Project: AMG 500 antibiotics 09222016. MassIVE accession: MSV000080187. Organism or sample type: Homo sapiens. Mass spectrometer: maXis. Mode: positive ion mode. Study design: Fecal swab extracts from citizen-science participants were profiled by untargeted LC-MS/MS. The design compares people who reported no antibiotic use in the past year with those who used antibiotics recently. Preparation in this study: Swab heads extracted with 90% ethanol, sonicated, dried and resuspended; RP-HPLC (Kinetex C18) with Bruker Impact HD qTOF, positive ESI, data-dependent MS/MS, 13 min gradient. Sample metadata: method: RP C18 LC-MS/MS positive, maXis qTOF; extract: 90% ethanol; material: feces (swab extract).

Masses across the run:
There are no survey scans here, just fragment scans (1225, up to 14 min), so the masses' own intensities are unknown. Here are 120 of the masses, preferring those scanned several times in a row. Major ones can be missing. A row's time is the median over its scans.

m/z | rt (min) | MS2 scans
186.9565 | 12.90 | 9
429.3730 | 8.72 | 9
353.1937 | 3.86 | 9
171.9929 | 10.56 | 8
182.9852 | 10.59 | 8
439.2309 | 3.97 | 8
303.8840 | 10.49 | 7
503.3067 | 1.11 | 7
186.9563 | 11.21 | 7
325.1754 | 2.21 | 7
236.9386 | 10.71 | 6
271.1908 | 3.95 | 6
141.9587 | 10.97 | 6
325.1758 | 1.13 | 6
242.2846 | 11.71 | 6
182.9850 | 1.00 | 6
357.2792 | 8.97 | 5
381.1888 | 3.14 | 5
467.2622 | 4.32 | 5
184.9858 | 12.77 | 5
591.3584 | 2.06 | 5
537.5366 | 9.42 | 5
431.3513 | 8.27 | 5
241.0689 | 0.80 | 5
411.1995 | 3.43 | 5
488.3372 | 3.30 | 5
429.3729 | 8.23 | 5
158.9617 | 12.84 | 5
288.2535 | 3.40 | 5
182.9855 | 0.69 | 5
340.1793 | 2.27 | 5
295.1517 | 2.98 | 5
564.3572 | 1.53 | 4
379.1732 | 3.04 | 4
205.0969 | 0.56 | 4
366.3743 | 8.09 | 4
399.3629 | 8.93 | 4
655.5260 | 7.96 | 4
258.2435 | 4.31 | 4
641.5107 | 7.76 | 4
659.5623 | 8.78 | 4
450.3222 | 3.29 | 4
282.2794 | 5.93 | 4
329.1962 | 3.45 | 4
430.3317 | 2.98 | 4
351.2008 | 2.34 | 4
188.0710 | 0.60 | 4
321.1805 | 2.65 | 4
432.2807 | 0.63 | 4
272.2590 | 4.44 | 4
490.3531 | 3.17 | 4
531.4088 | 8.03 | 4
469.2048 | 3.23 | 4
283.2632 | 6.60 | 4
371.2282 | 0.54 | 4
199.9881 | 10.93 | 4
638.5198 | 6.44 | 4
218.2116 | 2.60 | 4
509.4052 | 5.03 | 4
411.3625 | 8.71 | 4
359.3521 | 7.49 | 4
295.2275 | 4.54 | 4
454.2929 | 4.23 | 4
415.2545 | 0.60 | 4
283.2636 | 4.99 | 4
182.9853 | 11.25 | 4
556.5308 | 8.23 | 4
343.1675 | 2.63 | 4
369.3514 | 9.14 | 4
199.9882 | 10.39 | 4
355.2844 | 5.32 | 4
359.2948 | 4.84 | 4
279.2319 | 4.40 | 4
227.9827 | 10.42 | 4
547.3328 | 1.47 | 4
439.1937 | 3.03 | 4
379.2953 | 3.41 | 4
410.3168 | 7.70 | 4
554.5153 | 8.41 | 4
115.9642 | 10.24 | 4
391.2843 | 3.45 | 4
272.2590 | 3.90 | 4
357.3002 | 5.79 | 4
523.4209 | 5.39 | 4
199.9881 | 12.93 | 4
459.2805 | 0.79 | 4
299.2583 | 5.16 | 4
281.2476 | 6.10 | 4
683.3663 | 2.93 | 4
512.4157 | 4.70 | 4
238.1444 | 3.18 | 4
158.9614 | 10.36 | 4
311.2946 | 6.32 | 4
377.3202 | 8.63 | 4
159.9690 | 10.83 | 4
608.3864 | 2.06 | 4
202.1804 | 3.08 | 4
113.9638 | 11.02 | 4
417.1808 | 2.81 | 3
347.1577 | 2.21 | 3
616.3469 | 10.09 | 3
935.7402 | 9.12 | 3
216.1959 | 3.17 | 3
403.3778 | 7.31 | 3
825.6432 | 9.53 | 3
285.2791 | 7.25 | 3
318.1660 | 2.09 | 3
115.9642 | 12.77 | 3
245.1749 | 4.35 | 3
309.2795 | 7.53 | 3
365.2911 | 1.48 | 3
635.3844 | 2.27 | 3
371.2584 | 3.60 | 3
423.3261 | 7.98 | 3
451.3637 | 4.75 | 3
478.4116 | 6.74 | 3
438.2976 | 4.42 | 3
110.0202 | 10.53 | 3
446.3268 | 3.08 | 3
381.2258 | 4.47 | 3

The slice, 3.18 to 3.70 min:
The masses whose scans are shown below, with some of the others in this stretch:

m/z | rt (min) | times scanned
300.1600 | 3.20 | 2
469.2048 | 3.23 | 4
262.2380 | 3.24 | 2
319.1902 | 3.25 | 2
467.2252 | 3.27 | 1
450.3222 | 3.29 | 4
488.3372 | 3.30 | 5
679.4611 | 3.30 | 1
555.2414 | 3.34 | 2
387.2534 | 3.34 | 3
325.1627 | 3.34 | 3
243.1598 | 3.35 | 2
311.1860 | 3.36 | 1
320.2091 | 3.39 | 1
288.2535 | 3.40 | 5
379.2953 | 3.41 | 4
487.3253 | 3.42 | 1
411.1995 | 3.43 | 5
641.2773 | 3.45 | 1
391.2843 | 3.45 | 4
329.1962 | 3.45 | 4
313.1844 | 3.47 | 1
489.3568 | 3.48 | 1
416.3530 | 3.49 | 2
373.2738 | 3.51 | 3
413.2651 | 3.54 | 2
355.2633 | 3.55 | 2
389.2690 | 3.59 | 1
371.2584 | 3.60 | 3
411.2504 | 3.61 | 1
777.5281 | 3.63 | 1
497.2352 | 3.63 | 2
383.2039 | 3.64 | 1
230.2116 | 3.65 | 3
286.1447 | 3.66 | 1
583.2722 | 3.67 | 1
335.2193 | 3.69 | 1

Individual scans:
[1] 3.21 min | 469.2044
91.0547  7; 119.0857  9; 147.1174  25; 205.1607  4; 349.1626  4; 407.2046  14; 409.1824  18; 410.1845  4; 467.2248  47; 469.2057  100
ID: Ion C21H34NaO10+, likely [M+Na]+ of C21H34O10; structure open. A better scan would help confirm this. (p = 0.88).
Assigned peaks:
  m/z 91.0547 C7H7+
  m/z 119.0857 C9H11+
  m/z 147.1174 C11H15+
  m/z 407.2046 C20H32NaO7+ loss of CH2O3
  m/z 409.1824 C19H30NaO8+ loss of C2H4O2
  m/z 469.2057 precursor

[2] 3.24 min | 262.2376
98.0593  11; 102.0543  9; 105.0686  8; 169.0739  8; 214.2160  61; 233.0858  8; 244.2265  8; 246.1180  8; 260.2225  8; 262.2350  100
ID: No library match. Formula candidates: C14H32NO3+ 0.81. If C14H32NO3+: fragments: 244.2265 C14H30NO2+, 214.2160 C13H28NO+, 102.0543 C4H8NO2+, 98.0593 C5H8NO+. Mass differences fit H2O to 244.2265.

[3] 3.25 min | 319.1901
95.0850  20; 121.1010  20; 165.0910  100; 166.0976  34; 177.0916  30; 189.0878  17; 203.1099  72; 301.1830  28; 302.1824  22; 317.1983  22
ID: Composition C19H27O4+; not identified further.

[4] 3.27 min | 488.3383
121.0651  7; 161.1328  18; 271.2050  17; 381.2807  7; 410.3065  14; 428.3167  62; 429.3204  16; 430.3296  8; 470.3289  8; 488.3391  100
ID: Ion C29H46NO5+, likely [M+H]+ of C29H45NO5; structure open. (p = 0.95). Class: Steroids and steroid derivatives.
Assigned peaks:
  m/z 121.0651 C8H9O+
  m/z 161.1328 C12H17+
  m/z 271.2050 C19H27O+
  m/z 381.2807 C26H37O2+
  m/z 410.3065 C27H40NO2+ loss of C2H6O3
  m/z 428.3167 C27H42NO3+ loss of C2H4O2
  m/z 430.3296 C27H44NO3+ loss of C2H2O2
  m/z 470.3289 C29H44NO4+ loss of H2O
  m/z 488.3391 precursor

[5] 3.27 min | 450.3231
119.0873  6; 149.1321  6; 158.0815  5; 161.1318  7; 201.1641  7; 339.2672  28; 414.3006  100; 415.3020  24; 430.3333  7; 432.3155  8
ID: Formula C26H43NO5, ion [M+H]+. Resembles Glycoursodeoxycholic acid (CC(CCC(=O)NCC(=O)O)C1CCC2C3C(O)CC4CC(O)CCC4(C)C3CCC12C) but not peak for peak; possibly an isomer. Could also be glycodeoxycholic acid (CC(CCC(=O)NCC(=O)O)C1CCC2C3CCC4CC(O)CCC4(C)C3CC(O)C12C). (Lipids and lipid-like molecules / Steroids and steroid derivatives).
Assigned peaks:
  m/z 158.0815 C7H12NO3+
  m/z 161.1318 C12H17+
  m/z 201.1641 C15H21+
  m/z 339.2672 C24H35O+
  m/z 414.3006 C26H40NO3+ loss of 2 H2O

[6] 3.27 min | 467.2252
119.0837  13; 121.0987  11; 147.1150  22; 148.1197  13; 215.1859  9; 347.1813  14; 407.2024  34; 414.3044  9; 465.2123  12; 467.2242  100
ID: Best ion formula, uncertain: C22H36NaO9+.

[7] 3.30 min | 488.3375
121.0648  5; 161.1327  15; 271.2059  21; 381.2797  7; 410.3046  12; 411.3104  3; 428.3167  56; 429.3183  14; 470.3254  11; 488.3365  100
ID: Ion C29H46NO5+, likely [M+H]+ of C29H45NO5; structure open. (p = 0.96). Class: Steroids and steroid derivatives.
Assigned peaks:
  m/z 121.0648 C8H9O+
  m/z 161.1327 C12H17+
  m/z 271.2059 C19H27O+
  m/z 381.2797 C26H37O2+
  m/z 410.3046 C27H40NO2+ loss of C2H6O3
  m/z 428.3167 C27H42NO3+ loss of C2H4O2
  m/z 470.3254 C29H44NO4+ loss of H2O
  m/z 488.3365 precursor

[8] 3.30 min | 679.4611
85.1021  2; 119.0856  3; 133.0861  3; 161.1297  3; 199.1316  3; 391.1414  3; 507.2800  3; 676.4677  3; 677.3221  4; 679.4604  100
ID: Composition C33H68NaO12+; not identified further. Another ion of the same compound would help confirm this.

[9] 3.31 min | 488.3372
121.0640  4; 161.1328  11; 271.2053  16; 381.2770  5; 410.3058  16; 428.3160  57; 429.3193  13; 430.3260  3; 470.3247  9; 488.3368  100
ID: Ion C29H46NO5+, likely [M+H]+ of C29H45NO5; structure open. (p = 0.95). Class: Steroids and steroid derivatives.
Assigned peaks:
  m/z 121.0640 C8H9O+
  m/z 161.1328 C12H17+
  m/z 271.2053 C19H27O+
  m/z 381.2770 C26H37O2+
  m/z 410.3058 C27H40NO2+ loss of C2H6O3
  m/z 428.3160 C27H42NO3+ loss of C2H4O2
  m/z 470.3247 C29H44NO4+ loss of H2O
  m/z 488.3368 precursor

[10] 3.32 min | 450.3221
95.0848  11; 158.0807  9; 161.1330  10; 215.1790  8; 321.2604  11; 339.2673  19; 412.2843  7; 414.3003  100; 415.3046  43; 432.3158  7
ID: [M+H]+ of C26H43NO5: Glycoursodeoxycholic acid, CC(CCC(=O)NCC(=O)O)C1CCC2C3C(O)CC4CC(O)CCC4(C)C3CCC12C, or an isomer much like it. (p = 0.90). Class: Steroids and steroid derivatives.
Assigned peaks:
  m/z 95.0848 C7H11+
  m/z 158.0807 C7H12NO3+
  m/z 161.1330 C12H17+
  m/z 215.1790 C16H23+
  m/z 339.2673 C24H35O+
  m/z 414.3003 C26H40NO3+ loss of 2 H2O

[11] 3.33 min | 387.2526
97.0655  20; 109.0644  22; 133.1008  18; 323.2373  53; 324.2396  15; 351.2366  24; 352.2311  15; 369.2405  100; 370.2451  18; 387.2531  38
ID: Ion C24H35O4+, likely [M+H]+ of C24H34O4; structure open. (p = 0.79).
Chance of each structure:
  3,12-Dioxochol-4-en-24-oic Acid, CC(CCC(=O)O)C1CCC2C3CCC4=CC(=O)CCC4(C)C3CC(=O)C12C as [M+H]+ (22%)
  3,12-Dioxo-5beta-chol-14-en-24-oic Acid, CC(CCC(=O)O)C1CC=C2C3CCC4CC(=O)CCC4(C)C3CC(=O)C21C as [M+H]+ (5%)
  3,12-Dioxo-5beta-chol-8(14)-en-24-oic Acid, CC(CCC(=O)O)C1CCC2=C3CCC4CC(=O)CCC4(C)C3CC(=O)C21C as [M+H]+ (5%)
  CC(CCC(=O)O)C1CCC2C3C(O)CC4CC(O)CCC4(C)C3C(=O)C(O)C12C as [M+H-2H2O]+ (4%)
  other (64%)
Assigned peaks:
  m/z 97.0655 C6H9O+
  m/z 109.0644 C7H9O+
  m/z 133.1008 C10H13+
  m/z 323.2373 C23H31O+ loss of CH2O2 + H2O
  m/z 369.2405 C24H33O3+ loss of H2O
  m/z 387.2531 precursor

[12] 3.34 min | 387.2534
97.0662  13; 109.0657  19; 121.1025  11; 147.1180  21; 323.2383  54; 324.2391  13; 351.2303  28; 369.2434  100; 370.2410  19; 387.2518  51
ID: Ion C24H35O4+, likely [M+H]+ of C24H34O4; structure open. (p = 0.93). Class: Steroids and steroid derivatives.
Chance of each structure for C24H34O4 [M+H]+:
  3,12-Dioxochol-4-en-24-oic Acid, CC(CCC(=O)O)C1CCC2C3CCC4=CC(=O)CCC4(C)C3CC(=O)C12C (40%)
  CC12CCC(=O)C=C1CCC1C2CCC2(C)C1C1CCC1C2(O)CCC(=O)O (3%)
  other (57%)
Assigned peaks:
  m/z 109.0657 C7H9O+
  m/z 323.2383 C23H31O+ loss of CH2O2 + H2O
  m/z 351.2303 C24H31O2+ loss of 2 H2O
  m/z 369.2434 C24H33O3+ loss of H2O
  m/z 387.2518 precursor

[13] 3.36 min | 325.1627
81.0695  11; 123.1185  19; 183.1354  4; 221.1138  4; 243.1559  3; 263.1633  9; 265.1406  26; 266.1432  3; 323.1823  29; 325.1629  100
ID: Ion C15H26NaO6+, likely [M+Na]+ of C15H26O6; structure open. (p = 0.95).
Chance of each structure for C15H26O6 [M+Na]+:
  2,2-bis(acetyloxymethyl)heptyl acetate, CCCCCC(COC(C)=O)(COC(C)=O)COC(C)=O (8%)
  (3,6-diacetyloxy-2,4-dimethylheptyl) acetate, CC(=O)OCC(C)C(OC(C)=O)C(C)CC(C)OC(C)=O (8%)
  other (84%)
Assigned peaks:
  m/z 81.0695 C6H9+
  m/z 183.1354 C9H20NaO2+
  m/z 221.1138 C11H18NaO3+
  m/z 243.1559 C11H24NaO4+ loss of C4H2O2
  m/z 263.1633 C14H24NaO3+ loss of CH2O3
  m/z 265.1406 C13H22NaO4+ loss of C2H4O2
  m/z 325.1629 precursor

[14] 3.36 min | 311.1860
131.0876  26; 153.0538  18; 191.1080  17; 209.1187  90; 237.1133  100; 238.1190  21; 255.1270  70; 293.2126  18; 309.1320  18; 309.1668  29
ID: Best ion formula, uncertain: C17H27O5+. A better scan would help confirm this.

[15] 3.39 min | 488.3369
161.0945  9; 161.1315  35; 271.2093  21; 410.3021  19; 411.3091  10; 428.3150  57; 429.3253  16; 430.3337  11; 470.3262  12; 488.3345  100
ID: Composition C29H46NO5+; not identified further. (p = 0.92). Class: Steroids and steroid derivatives.
Assigned peaks:
  m/z 161.1315 C12H17+
  m/z 410.3021 C24H42O5+•
  m/z 411.3091 C24H43O5+ loss of C5H3N
  m/z 428.3150 C27H42NO3+ loss of C2H4O2
  m/z 429.3253 C27H43NO3+•
  m/z 430.3337 C27H44NO3+ loss of C2H2O2
  m/z 470.3262 C29H44NO4+ loss of H2O
  m/z 488.3345 precursor

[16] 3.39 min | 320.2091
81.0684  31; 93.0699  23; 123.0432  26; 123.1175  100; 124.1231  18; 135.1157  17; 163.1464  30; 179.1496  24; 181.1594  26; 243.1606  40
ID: Elutes with scan 13, and together they fit one molecule, C15H26O6, as [M+Na]+ there and [M+NH4]+ here. So this ion is probably C15H30NO6+.
Assigned peaks:
  m/z 93.0699 C7H9+
  m/z 123.0432 C7H7O2+
  m/z 123.1175 C9H15+
  m/z 181.1594 C12H21O+
  m/z 243.1606 C13H23O4+ loss of C2H7NO2

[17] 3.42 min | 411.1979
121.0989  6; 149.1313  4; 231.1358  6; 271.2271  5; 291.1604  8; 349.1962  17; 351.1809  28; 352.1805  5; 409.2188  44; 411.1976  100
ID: Composition C19H32NaO8+; not identified further. A better scan would help confirm this.

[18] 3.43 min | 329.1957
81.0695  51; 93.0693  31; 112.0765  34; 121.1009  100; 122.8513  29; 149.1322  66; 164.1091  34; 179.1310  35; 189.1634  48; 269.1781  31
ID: Composition C17H29O6+; not identified further. A better scan would help confirm this.

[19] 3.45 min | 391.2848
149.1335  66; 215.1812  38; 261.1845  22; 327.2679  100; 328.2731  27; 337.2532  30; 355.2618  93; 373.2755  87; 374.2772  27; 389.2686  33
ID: Composition C24H39O4+; not identified further. (p = 1.00). Class: Steroids and steroid derivatives.
Assigned peaks:
  m/z 149.1335 C11H17+
  m/z 261.1845 C17H25O2+
  m/z 327.2679 C23H35O+ loss of CH2O2 + H2O
  m/z 337.2532 C24H33O+ loss of 3 H2O
  m/z 355.2618 C24H35O2+ loss of 2 H2O
  m/z 373.2755 C24H37O3+ loss of H2O

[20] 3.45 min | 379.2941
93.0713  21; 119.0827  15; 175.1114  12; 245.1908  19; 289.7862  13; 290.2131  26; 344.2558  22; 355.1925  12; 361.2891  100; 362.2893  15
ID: Best ion formula, uncertain: C22H39N2O3+. A better scan would help confirm this.

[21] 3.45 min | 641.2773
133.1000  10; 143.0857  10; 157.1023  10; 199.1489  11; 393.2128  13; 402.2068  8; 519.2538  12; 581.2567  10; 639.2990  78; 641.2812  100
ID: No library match. No formula scored well. Mass differences fit C2H4O2 to 581.2567. Low-mass fragments fit 157.1023 C12H13+, 143.0857 C11H11+.

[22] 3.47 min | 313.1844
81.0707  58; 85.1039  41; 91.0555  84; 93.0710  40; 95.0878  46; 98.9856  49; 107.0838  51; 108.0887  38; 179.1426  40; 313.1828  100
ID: Best ion formula, uncertain: C17H29O3S+. A better scan would help confirm this. Some main peaks are unassigned, so the spectrum may be mixed.

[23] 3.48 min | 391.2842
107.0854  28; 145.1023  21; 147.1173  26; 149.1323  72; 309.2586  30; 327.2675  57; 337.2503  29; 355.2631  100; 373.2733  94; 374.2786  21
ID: Ion C24H39O4+, likely [M+H]+ of C24H38O4; structure open. (p = 0.96). Class: Steroids and steroid derivatives.
Chance of each structure for C24H38O4 [M+H]+:
  12-Ketolithocholic acid, CC(CCC(=O)O)C1CCC2C3CCC4CC(O)CCC4(C)C3CC(=O)C12C (21%)
  3beta-Hydroxy-11-oxo-5beta-cholan-24-oic Acid, CC(CCC(=O)O)C1CCC2C3CCC4CC(O)CCC4(C)C3C(=O)CC12C (6%)
  3a,7k-chenodeoxy-cholic-acid, CC(CCC(=O)O)C1CCC2C3C(=O)CC4CC(O)CCC4(C)C3CCC12C (6%)
  7beta-Hydroxy-12-oxo-5beta-cholan-24-oic Acid, CC(CCC(=O)O)C1CCC2C3C(O)CC4CCCCC4(C)C3CC(=O)C12C (3%)
  other (64%)
Assigned peaks:
  m/z 107.0854 C8H11+
  m/z 147.1173 C11H15+
  m/z 149.1323 C11H17+
  m/z 309.2586 C23H33+
  m/z 327.2675 C23H35O+ loss of CH2O2 + H2O
  m/z 355.2631 C24H35O2+ loss of 2 H2O
  m/z 373.2733 C24H37O3+ loss of H2O

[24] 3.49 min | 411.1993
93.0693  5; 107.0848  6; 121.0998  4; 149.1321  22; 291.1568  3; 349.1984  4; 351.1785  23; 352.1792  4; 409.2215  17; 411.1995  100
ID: Ion C19H32NaO8+, likely [M+Na]+ of C19H32O8; structure open. (p = 0.96). Class: Carboxylic acids and derivatives.
Assigned peaks:
  m/z 93.0693 C7H9+
  m/z 107.0848 C8H11+
  m/z 149.1321 C11H17+
  m/z 291.1568 C15H24NaO4+
  m/z 349.1984 C18H30NaO5+ loss of CH2O3
  m/z 351.1785 C17H28NaO6+ loss of C2H4O2
  m/z 411.1995 precursor

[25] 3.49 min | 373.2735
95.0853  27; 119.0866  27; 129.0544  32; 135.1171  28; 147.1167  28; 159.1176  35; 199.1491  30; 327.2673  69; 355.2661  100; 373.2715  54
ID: Appears at about the same time as scan 23, and together they fit one molecule, C24H38O4, as [M+H]+ there and [M+H-H2O]+ here. So this ion is probably C24H37O3+.
Chance of each structure for C24H38O4 [M+H-H2O]+:
  12-Ketolithocholic acid, CC(CCC(=O)O)C1CCC2C3CCC4CC(O)CCC4(C)C3CC(=O)C12C (48%)
  3a,7k-chenodeoxy-cholic-acid, CC(CCC(=O)O)C1CCC2C3C(=O)CC4CC(O)CCC4(C)C3CCC12C (7%)
  7beta-Hydroxy-12-oxo-5beta-cholan-24-oic Acid, CC(CCC(=O)O)C1CCC2C3C(O)CC4CCCCC4(C)C3CC(=O)C12C (4%)
  other (41%)
Assigned peaks:
  m/z 95.0853 C7H11+
  m/z 119.0866 C9H11+
  m/z 129.0544 C6H9O3+
  m/z 135.1171 C10H15+
  m/z 147.1167 C11H15+
  m/z 159.1176 C12H15+
  m/z 199.1491 C15H19+
  m/z 327.2673 C23H35O+ loss of CH2O2
  m/z 373.2715 precursor

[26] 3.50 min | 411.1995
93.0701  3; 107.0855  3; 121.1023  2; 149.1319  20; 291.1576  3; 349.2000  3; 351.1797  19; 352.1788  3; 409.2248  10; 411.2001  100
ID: Ion C19H32NaO8+, likely [M+Na]+ of C19H32O8; structure open. (p = 0.96). Class: Carboxylic acids and derivatives.
Assigned peaks:
  m/z 93.0701 C7H9+
  m/z 107.0855 C8H11+
  m/z 149.1319 C11H17+
  m/z 349.2000 C18H30NaO5+ loss of CH2O3
  m/z 411.2001 precursor

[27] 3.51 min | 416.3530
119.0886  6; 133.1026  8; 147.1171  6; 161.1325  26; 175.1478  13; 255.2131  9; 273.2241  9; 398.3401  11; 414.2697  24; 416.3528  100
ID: Composition C27H46NO2+; not identified further. A better scan would help confirm this.

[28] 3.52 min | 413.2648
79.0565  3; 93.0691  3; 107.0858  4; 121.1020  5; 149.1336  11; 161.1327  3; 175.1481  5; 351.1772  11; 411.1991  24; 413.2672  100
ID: Comes out with scan 23, and the two masses fit one molecule, C24H38O4, as [M+H]+ there and [M+Na]+ here. That would make the ion C24H38NaO4+.

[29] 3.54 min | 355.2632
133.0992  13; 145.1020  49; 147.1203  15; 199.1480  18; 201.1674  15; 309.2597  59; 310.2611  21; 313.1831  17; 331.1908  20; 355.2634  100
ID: Composition C24H35O2+; not identified further. A better scan would help confirm this. (p = 0.97).
Assigned peaks:
  m/z 145.1020 C11H13+
  m/z 199.1480 C15H19+
  m/z 309.2597 C23H33+ loss of CH2O2
  m/z 355.2634 precursor

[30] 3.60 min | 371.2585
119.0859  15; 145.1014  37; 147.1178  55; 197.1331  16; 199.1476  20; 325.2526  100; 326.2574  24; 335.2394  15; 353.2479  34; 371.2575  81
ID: Composition C24H35O3+; not identified further. (p = 1.00). Class: Steroids and steroid derivatives.
Assigned peaks:
  m/z 119.0859 C9H11+
  m/z 145.1014 C11H13+
  m/z 147.1178 C11H15+
  m/z 197.1331 C15H17+
  m/z 199.1476 C15H19+
  m/z 325.2526 C23H33O+ loss of CH2O2
  m/z 353.2479 C24H33O2+ loss of H2O
  m/z 371.2575 precursor

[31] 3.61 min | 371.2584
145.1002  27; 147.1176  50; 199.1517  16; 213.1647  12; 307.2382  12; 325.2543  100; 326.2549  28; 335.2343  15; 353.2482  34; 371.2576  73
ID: Composition C24H35O3+; not identified further. (p = 1.00). Class: Steroids and steroid derivatives.
Assigned peaks:
  m/z 145.1002 C11H13+
  m/z 147.1176 C11H15+
  m/z 213.1647 C16H21+
  m/z 325.2543 C23H33O+ loss of CH2O2
  m/z 353.2482 C24H33O2+ loss of H2O
  m/z 371.2576 precursor

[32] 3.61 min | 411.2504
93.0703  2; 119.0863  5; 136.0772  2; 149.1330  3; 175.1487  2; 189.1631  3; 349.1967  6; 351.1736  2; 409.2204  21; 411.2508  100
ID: Best ion formula, uncertain: C24H36NaO4+. A better scan would help confirm this.

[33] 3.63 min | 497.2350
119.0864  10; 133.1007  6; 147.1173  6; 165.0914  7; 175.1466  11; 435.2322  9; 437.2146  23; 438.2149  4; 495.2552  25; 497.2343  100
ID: Best ion formula, uncertain: C23H38NaO10+. (p = 0.68).
Assigned peaks:
  m/z 119.0864 C9H11+
  m/z 133.1007 C10H13+
  m/z 147.1173 C11H15+
  m/z 165.0914 C10H13O2+
  m/z 437.2146 C21H34NaO8+ loss of C2H4O2
  m/z 497.2343 precursor

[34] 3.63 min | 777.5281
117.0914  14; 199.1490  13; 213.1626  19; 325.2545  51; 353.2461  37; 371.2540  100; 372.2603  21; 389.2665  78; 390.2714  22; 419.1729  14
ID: Composition C48H73O8+; not identified further. (p = 1.00). Class: Steroids and steroid derivatives.
Assigned peaks:
  m/z 117.0914 C6H13O2+
  m/z 199.1490 C15H19+
  m/z 213.1626 C16H21+
  m/z 325.2545 C23H33O+
  m/z 353.2461 C24H33O2+
  m/z 389.2665 C24H37O4+
  m/z 419.1729 C22H27O8+

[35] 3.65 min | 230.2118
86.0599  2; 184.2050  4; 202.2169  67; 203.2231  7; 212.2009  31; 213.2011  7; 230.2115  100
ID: Ion C13H28NO2+, likely [M+H]+ of C13H27NO2; structure open. (p = 0.98).
Assigned peaks:
  m/z 184.2050 C12H26N+ loss of CH2O2
  m/z 202.2169 C12H28NO+ loss of CO
  m/z 212.2009 C13H26NO+ loss of H2O
  m/z 230.2115 precursor

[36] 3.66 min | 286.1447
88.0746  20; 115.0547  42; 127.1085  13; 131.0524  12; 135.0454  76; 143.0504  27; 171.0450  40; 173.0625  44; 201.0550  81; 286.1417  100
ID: Composition C17H20NO3+; not identified further.

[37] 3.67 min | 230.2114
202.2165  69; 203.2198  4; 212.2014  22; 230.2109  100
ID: Composition C13H28NO2+; not identified further. (p = 1.00).
Assigned peaks:
  m/z 202.2165 C12H28NO+ loss of CO
  m/z 212.2014 C13H26NO+ loss of H2O
  m/z 230.2109 precursor

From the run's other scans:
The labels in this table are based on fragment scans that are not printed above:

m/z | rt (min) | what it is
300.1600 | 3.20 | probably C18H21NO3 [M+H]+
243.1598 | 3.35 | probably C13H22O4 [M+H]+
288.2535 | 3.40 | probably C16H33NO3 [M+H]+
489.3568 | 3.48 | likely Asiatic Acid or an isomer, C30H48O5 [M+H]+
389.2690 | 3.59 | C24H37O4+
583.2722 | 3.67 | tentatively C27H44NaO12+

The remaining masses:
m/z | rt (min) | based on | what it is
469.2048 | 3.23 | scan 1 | probably C21H34O10 [M+Na]+
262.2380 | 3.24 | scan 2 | no label
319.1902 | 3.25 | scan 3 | probably C19H27O4+
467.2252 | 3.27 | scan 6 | tentatively C22H36NaO9+
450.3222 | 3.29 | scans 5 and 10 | Glycoursodeoxycholic acid or an isomer, C26H43NO5 [M+H]+
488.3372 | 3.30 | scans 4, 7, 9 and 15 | probably C29H45NO5 [M+H]+
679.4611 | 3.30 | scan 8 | probably C33H68NaO12+
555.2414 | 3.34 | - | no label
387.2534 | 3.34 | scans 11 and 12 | probably C24H34O4 [M+H]+
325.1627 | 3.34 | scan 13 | probably C15H26O6 [M+Na]+
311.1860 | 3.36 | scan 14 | tentatively C17H27O5+
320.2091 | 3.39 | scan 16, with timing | probably [M+NH4]+ of the molecule that gives 325.1627 (C15H26O6)
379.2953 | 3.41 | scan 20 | tentatively C22H39N2O3+
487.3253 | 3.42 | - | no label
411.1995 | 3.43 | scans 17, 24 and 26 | probably C19H32O8 [M+Na]+
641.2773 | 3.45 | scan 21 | no label
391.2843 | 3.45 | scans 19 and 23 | probably C24H38O4 [M+H]+
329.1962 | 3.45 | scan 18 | probably C17H29O6+
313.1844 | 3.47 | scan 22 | tentatively C17H29O3S+ (the spectrum may be mixed)
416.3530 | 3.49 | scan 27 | probably C27H46NO2+
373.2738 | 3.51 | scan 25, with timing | probably [M+H-H2O]+ of the molecule that gives 391.2843 (C24H38O4)
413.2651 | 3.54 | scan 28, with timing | probably [M+Na]+ of the molecule that gives 391.2843 (C24H38O4)
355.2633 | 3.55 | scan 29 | probably C24H35O2+
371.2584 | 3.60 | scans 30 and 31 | C24H35O3+
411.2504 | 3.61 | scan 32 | tentatively C24H36NaO4+
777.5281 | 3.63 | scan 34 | C48H73O8+
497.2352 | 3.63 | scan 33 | tentatively C23H38NaO10+
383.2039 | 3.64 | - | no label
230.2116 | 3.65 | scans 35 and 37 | probably C13H27NO2 [M+H]+
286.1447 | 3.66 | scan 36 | probably C17H20NO3+
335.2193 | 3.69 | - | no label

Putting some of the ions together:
- At 3.34 min, 2 masses probably come from one molecule, C15H26O6: 325.1627 [M+Na]+ and 320.2091 [M+NH4]+.
- At 3.45 min, 3 masses probably come from one molecule, C24H38O4: 391.2843 [M+H]+, 413.2651 [M+Na]+ and 373.2738 [M+H-H2O]+.